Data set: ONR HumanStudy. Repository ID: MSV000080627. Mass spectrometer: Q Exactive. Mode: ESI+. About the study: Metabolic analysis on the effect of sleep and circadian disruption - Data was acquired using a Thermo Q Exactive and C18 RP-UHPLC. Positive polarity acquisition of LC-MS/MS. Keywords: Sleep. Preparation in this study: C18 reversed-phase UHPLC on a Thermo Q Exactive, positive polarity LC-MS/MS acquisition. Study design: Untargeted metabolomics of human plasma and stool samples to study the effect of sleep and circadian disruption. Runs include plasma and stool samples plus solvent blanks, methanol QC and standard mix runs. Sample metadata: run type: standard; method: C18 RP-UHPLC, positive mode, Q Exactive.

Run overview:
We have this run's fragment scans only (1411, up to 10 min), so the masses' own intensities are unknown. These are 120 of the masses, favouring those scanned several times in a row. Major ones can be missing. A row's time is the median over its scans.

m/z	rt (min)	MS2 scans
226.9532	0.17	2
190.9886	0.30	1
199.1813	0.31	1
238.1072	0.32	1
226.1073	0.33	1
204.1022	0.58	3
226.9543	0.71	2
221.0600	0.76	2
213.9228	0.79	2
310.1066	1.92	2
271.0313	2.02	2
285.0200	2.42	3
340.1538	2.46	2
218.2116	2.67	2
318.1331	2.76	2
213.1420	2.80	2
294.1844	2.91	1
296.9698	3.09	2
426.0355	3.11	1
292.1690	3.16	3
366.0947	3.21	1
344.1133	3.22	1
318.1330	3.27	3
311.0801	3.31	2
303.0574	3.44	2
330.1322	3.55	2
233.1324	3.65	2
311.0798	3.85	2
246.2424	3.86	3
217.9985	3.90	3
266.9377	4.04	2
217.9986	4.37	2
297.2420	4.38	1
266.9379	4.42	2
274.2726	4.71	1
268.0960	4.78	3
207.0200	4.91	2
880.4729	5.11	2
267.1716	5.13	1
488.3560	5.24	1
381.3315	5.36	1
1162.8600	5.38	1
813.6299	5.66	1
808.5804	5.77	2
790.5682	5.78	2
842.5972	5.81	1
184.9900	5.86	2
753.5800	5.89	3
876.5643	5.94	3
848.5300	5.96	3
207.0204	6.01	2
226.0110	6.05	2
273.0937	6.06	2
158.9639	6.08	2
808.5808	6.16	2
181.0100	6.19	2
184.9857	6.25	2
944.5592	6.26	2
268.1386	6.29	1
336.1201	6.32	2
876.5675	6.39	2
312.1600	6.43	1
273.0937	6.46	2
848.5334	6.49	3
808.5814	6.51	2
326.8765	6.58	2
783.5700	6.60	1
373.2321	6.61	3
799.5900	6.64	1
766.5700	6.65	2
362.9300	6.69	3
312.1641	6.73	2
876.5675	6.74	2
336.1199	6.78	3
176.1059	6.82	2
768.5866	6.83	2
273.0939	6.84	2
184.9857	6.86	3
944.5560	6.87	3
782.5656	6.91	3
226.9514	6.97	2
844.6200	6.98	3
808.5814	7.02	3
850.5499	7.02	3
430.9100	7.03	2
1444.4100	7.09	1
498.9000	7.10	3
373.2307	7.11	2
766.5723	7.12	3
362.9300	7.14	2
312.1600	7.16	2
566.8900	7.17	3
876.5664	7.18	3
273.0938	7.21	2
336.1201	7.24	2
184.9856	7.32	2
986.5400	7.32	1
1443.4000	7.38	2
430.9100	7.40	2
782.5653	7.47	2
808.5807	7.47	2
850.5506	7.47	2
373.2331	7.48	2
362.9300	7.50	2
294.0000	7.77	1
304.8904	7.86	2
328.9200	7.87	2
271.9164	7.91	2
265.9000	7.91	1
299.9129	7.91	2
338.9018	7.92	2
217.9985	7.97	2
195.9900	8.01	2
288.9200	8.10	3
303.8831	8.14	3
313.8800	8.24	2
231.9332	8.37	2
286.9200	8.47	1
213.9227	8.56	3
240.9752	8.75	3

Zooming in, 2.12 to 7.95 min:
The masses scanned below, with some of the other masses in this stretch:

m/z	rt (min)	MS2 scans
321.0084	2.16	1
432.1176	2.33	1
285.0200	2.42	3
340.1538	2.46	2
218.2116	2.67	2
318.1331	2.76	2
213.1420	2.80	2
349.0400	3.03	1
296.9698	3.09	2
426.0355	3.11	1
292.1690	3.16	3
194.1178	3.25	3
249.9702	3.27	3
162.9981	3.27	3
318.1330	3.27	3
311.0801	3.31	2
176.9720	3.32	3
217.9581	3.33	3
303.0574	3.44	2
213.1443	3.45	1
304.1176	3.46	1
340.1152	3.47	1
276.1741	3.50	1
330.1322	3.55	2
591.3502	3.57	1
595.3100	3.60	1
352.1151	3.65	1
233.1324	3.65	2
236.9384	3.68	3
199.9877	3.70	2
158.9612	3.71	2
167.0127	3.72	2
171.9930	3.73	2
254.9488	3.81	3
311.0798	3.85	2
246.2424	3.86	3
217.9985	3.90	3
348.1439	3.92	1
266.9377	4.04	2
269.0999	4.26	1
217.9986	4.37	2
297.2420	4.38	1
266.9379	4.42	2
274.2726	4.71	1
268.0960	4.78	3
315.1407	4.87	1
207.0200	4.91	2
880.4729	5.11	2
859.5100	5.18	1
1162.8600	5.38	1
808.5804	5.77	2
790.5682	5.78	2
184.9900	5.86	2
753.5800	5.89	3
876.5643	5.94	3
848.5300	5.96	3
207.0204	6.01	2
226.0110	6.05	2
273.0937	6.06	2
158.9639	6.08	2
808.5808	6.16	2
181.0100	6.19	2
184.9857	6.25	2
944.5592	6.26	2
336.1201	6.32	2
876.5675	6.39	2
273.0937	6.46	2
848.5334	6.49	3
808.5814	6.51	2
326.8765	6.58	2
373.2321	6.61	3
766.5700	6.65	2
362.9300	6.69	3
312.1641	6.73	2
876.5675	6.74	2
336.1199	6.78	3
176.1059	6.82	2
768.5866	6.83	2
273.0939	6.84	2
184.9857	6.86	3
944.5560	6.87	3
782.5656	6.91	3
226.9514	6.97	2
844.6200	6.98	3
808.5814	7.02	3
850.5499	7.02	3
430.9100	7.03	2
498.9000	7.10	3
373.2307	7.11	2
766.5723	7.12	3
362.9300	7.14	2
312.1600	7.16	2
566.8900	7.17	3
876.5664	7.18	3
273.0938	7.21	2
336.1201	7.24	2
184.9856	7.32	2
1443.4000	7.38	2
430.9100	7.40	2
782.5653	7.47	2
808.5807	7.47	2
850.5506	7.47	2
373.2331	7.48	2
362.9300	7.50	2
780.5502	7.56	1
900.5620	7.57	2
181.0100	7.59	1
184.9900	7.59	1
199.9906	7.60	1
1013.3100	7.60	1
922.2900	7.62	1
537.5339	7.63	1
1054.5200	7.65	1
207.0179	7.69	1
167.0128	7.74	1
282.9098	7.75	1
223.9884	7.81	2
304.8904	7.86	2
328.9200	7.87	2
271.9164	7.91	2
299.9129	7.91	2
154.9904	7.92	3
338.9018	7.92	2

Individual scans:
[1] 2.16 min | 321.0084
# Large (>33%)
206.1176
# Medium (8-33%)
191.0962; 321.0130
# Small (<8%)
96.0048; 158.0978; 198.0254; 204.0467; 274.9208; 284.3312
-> Ion formula C10H10N4NaO3S2+; adduct and structure open. Another ion of the same compound would help confirm this. Some main peaks are unassigned, so the spectrum may be mixed.

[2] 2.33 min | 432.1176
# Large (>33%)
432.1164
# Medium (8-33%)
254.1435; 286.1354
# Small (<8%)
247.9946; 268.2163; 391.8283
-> Formula candidates: C19H24NNaO7P+, score 0.12.

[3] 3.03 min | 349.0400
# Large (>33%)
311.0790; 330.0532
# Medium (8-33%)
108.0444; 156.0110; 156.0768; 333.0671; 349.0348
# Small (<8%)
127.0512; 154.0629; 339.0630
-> Not annotated.

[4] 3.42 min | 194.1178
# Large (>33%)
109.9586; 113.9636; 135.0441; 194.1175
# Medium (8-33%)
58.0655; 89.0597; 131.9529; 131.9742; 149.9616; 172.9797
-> Tentative composition C11H16NO2+.

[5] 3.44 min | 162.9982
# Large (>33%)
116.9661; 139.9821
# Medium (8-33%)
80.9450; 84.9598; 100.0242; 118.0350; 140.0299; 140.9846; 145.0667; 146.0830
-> Likely inorganic or metal-containing ion. This scan alone may not settle the call.

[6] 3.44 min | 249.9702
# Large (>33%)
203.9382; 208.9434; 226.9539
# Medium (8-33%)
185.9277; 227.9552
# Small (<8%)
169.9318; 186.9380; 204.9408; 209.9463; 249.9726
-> Likely inorganic or metal-containing ion.

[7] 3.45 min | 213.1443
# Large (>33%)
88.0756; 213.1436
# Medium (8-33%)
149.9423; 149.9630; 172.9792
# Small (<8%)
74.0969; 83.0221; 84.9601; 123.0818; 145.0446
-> Unknown.

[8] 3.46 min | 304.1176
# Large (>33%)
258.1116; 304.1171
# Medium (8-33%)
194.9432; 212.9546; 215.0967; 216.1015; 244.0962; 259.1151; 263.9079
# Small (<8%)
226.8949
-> Formula candidates: C16H18NO5+, score 0.74. If right, neutral C16H17NO5, [M+H]+. Assuming C16H18NO5+: fragment formulas: 258.1116 C15H16NO3+, 244.0962 C14H14NO3+, 216.1015 C13H14NO2+. Neutral losses: CH2O2 to 258.1116, C2H4O2 to 244.0962.

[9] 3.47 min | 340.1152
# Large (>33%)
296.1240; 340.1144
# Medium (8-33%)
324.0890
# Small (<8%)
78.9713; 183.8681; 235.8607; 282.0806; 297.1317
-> Tentative composition C17H19NNaO5+. Another ion of the same compound would help confirm this.

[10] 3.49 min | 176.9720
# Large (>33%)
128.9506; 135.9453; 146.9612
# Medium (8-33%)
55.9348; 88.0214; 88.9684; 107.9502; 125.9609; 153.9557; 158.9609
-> Likely inorganic or metal-containing ion.

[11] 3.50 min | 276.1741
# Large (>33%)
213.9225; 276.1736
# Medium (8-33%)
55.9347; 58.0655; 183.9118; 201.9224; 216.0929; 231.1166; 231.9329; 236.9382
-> Tentative composition C20H22N+. Some main peaks are unassigned, so the spectrum may be mixed.

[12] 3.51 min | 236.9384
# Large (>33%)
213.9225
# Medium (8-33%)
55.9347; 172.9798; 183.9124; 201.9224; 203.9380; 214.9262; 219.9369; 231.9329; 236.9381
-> Likely inorganic or metal-containing ion.

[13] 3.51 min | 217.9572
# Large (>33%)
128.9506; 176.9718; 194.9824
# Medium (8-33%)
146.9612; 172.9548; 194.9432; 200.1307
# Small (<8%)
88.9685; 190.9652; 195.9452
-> Likely inorganic or metal-containing ion.

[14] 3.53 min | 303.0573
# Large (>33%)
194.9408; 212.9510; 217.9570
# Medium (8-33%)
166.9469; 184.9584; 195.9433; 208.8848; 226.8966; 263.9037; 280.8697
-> Likely inorganic or metal-containing ion.

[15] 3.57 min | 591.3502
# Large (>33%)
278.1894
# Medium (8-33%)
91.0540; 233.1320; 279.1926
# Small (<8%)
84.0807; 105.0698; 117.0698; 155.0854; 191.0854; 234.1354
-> No annotation.

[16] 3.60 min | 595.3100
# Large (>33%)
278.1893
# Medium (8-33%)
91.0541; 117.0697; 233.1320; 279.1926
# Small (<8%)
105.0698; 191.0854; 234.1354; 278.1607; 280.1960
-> No confident match or formula.

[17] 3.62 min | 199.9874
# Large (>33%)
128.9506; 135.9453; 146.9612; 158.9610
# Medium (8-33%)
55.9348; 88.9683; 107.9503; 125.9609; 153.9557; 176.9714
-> Likely inorganic or metal-containing ion.

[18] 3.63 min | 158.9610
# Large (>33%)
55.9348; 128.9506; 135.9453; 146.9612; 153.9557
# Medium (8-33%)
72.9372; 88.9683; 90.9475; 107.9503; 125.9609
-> Likely inorganic or metal-containing ion.

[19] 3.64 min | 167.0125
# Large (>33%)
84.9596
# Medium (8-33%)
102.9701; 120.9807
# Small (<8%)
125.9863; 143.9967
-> Likely inorganic or metal-containing ion.

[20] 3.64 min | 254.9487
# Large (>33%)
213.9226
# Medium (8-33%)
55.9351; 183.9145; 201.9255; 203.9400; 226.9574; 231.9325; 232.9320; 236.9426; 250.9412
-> Likely inorganic or metal-containing ion.

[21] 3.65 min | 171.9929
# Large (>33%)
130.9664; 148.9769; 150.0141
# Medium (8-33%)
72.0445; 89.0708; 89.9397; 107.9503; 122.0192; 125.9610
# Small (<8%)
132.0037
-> Likely inorganic or metal-containing ion.

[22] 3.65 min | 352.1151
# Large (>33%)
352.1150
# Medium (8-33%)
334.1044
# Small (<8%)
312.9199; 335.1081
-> Ion formula C18H19NNaO5+; adduct and structure open. This scan alone may not settle the call.
Assigned peaks: 334.1044 = C18H17NNaO4+ | 352.1150 = C18H19NNaO5+ (precursor)

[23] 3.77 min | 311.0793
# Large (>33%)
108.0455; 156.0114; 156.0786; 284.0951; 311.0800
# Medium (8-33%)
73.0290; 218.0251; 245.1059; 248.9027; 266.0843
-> Tentatively Sulfadimethoxine, COc1cc(NS(=O)(=O)c2ccc(N)cc2)nc(OC)n1 (C12H14N4O4S, [M+H]+). Class: Benzene and substituted derivatives.
Candidates for C12H14N4O4S [M+H]+, with the chance of each: Sulfadimethoxine, COc1cc(NS(=O)(=O)c2ccc(N)cc2)nc(OC)n1 (0.67) | sulphamoprine, COc1cc(OC)nc(NS(=O)(=O)c2ccc(N)cc2)n1 (0.19) | Sulfadoxine, COc1ncnc(NS(=O)(=O)c2ccc(N)cc2)c1OC (0.07) | not listed (0.07)
Assigned peaks: 73.0290 = C3H5O2+ | 156.0114 = C6H6NO2S+ | 218.0251 = C9H6N4OS+• | 311.0800 = C12H15N4O4S+ (precursor)

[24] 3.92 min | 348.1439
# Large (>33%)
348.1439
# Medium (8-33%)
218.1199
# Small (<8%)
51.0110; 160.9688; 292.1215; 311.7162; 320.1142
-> Tentative composition C18H22NO6+. Another ion of the same compound would help confirm this.

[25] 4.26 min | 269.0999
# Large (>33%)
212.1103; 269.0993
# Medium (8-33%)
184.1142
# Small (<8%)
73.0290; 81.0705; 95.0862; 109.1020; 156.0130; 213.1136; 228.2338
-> Tentative composition C16H14NO3+. The selected precursor is its M+1 isotope peak.

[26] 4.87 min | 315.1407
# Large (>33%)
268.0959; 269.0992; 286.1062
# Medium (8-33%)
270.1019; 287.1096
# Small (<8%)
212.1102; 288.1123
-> Neutral losses: C2H4 to 287.1096, C2H6O to 269.0992.

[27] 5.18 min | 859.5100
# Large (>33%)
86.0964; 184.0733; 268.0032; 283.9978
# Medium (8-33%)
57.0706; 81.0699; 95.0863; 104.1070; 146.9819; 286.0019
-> Unknown.

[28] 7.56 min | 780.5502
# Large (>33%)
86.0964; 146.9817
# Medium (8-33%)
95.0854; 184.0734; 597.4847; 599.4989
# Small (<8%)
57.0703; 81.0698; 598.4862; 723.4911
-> Likely formula C42H80NO8P ([M+Na]+, ion C42H80NNaO8P+).
Assigned peaks: 57.0703 = C4H9+ | 81.0698 = C6H9+ | 86.0964 = C5H12N+ | 95.0854 = C7H11+ | 146.9817 = C2H5NaO4P+ | 599.4989 = C37H68NaO4+ | 723.4911 = C39H73NaO8P+

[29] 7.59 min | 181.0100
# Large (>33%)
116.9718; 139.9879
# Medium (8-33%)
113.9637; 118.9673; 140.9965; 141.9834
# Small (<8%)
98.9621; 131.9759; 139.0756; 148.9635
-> Likely inorganic or metal-containing ion. This scan alone may not settle the call.

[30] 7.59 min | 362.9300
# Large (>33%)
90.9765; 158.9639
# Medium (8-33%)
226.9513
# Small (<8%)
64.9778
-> Likely salt cluster ion.

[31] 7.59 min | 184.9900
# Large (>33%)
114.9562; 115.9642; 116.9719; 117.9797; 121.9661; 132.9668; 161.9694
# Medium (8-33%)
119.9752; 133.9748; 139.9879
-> Likely inorganic or metal-containing ion.

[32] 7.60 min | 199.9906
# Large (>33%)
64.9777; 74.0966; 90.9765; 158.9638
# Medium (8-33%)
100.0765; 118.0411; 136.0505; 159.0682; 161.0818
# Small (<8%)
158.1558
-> Likely inorganic or metal-containing ion.

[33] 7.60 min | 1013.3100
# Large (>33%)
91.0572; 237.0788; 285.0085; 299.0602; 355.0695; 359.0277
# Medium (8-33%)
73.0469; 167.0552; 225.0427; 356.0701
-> Likely siloxane background ion.

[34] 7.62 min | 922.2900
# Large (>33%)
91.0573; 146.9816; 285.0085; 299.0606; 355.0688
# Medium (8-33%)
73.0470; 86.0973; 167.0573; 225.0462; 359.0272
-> Likely siloxane background ion.

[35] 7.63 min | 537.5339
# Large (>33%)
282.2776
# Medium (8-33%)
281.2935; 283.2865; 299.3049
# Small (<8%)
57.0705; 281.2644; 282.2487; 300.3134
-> Ion formula C34H69N2O2+; adduct and structure open.

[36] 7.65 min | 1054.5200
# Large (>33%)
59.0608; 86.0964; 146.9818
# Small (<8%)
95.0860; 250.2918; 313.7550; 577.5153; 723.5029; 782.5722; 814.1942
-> Unassigned.

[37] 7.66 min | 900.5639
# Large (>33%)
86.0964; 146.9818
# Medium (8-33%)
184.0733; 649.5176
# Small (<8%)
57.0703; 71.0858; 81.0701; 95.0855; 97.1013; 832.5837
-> Unknown.

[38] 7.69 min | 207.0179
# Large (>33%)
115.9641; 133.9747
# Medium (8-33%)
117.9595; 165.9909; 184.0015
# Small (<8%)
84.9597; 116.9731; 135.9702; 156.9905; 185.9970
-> Likely inorganic or metal-containing ion.

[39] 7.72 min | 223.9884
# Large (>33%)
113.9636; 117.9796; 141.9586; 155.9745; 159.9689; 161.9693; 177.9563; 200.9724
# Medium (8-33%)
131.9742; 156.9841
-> Likely inorganic or metal-containing ion.

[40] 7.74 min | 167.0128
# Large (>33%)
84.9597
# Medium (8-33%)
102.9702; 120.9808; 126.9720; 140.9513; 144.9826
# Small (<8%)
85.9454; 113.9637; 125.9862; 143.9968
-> Likely inorganic or metal-containing ion.

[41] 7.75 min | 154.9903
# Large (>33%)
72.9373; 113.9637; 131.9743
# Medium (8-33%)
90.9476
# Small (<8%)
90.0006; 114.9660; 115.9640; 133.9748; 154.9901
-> Likely inorganic or metal-containing ion.

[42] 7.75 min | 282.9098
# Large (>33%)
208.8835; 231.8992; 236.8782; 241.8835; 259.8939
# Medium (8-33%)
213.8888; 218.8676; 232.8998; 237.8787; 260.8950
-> Likely inorganic or metal-containing ion.

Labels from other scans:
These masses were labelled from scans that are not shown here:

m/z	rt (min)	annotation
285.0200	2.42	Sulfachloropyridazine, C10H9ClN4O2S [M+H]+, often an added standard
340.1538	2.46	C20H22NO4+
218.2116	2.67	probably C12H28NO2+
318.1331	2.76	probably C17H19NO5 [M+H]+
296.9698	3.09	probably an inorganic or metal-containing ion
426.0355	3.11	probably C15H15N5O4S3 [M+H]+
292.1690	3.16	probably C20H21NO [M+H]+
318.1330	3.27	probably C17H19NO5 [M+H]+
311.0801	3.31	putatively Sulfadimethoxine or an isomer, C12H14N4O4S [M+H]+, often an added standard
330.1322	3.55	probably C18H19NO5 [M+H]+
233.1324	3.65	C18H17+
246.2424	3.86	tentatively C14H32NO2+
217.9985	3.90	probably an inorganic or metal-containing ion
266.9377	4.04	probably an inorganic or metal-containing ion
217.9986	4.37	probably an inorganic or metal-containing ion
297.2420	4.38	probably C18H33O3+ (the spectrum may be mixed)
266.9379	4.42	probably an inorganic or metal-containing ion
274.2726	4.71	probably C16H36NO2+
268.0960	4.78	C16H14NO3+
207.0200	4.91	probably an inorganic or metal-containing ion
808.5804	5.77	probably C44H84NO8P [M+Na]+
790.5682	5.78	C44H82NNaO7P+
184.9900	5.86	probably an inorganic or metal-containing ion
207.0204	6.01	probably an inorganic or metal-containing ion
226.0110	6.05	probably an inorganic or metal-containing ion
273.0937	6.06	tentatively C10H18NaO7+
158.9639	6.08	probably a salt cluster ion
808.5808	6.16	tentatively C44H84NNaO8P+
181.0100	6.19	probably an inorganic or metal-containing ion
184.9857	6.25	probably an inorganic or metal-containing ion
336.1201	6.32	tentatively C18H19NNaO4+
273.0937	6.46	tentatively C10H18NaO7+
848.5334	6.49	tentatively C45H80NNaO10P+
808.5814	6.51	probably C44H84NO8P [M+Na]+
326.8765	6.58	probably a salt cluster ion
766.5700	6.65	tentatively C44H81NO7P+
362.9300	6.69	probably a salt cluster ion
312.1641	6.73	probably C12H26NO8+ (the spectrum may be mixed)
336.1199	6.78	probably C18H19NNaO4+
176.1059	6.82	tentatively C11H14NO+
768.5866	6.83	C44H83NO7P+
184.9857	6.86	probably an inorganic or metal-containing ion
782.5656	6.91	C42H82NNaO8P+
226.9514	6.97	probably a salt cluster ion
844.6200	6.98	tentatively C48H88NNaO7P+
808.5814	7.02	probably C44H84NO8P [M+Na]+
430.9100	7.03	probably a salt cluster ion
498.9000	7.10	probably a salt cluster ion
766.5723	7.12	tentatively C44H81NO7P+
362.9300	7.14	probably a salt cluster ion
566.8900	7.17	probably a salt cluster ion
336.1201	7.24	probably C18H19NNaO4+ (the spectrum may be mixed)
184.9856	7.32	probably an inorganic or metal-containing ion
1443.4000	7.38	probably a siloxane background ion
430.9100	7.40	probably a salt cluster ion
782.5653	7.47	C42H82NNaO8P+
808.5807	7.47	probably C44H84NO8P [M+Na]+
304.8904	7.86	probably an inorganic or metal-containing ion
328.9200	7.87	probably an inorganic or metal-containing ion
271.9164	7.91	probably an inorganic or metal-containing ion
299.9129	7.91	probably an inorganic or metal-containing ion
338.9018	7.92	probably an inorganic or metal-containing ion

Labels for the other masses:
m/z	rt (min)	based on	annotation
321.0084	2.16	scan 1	probably C10H10N4NaO3S2+ (the spectrum may be mixed)
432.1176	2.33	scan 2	unknown
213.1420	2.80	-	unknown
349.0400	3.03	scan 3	unknown
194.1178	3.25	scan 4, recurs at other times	tentatively C11H16NO2+ (perhaps background, or a peak's tail)
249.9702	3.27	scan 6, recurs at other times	probably an inorganic or metal-containing ion (perhaps background, or a peak's tail)
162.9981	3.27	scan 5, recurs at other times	probably an inorganic or metal-containing ion (perhaps background, or a peak's tail)
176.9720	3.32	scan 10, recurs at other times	probably an inorganic or metal-containing ion (perhaps background, or a peak's tail)
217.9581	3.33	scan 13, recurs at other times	probably an inorganic or metal-containing ion (perhaps background, or a peak's tail)
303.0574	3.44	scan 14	probably an inorganic or metal-containing ion
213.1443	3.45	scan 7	unknown
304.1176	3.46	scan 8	unknown
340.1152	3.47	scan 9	tentatively C17H19NNaO5+
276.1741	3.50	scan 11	tentatively C20H22N+ (the spectrum may be mixed)
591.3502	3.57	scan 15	unknown
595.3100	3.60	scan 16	unknown
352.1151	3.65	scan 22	probably C18H19NNaO5+
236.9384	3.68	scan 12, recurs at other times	probably an inorganic or metal-containing ion (perhaps background, or a peak's tail)
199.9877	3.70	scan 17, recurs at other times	probably an inorganic or metal-containing ion (perhaps background, or a peak's tail)
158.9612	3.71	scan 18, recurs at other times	probably an inorganic or metal-containing ion (perhaps background, or a peak's tail)
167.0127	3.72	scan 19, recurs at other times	probably an inorganic or metal-containing ion (perhaps background, or a peak's tail)
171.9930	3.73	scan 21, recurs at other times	probably an inorganic or metal-containing ion (perhaps background, or a peak's tail)
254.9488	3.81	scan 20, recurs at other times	probably an inorganic or metal-containing ion (perhaps background, or a peak's tail)
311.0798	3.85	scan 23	tentatively Sulfadimethoxine, C12H14N4O4S [M+H]+, often an added standard
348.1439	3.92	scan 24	tentatively C18H22NO6+
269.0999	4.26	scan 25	perhaps an isotope peak of C16H14NO3+
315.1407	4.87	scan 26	unknown
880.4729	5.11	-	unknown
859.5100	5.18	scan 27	unknown
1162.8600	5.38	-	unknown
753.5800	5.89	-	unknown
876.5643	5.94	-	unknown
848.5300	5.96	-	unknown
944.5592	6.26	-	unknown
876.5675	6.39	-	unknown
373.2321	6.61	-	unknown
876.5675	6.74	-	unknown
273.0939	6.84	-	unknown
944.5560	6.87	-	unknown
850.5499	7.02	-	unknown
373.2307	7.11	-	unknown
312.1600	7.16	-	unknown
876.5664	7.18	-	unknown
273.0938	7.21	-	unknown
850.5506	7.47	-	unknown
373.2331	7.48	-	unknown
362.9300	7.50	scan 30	probably a salt cluster ion
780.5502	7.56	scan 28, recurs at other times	probably C42H80NO8P [M+Na]+ (perhaps background, or a peak's tail)
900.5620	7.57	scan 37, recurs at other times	unknown (perhaps background, or a peak's tail)
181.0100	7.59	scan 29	probably an inorganic or metal-containing ion
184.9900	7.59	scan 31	probably an inorganic or metal-containing ion
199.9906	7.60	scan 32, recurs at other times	probably an inorganic or metal-containing ion (perhaps background, or a peak's tail)
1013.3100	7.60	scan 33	probably a siloxane background ion
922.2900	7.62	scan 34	probably a siloxane background ion
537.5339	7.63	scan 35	probably C34H69N2O2+
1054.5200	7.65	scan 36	unknown
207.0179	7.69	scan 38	probably an inorganic or metal-containing ion
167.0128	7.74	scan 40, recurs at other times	probably an inorganic or metal-containing ion (perhaps background, or a peak's tail)
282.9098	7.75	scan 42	probably an inorganic or metal-containing ion
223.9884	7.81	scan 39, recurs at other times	probably an inorganic or metal-containing ion (perhaps background, or a peak's tail)
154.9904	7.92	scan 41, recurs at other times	probably an inorganic or metal-containing ion (perhaps background, or a peak's tail)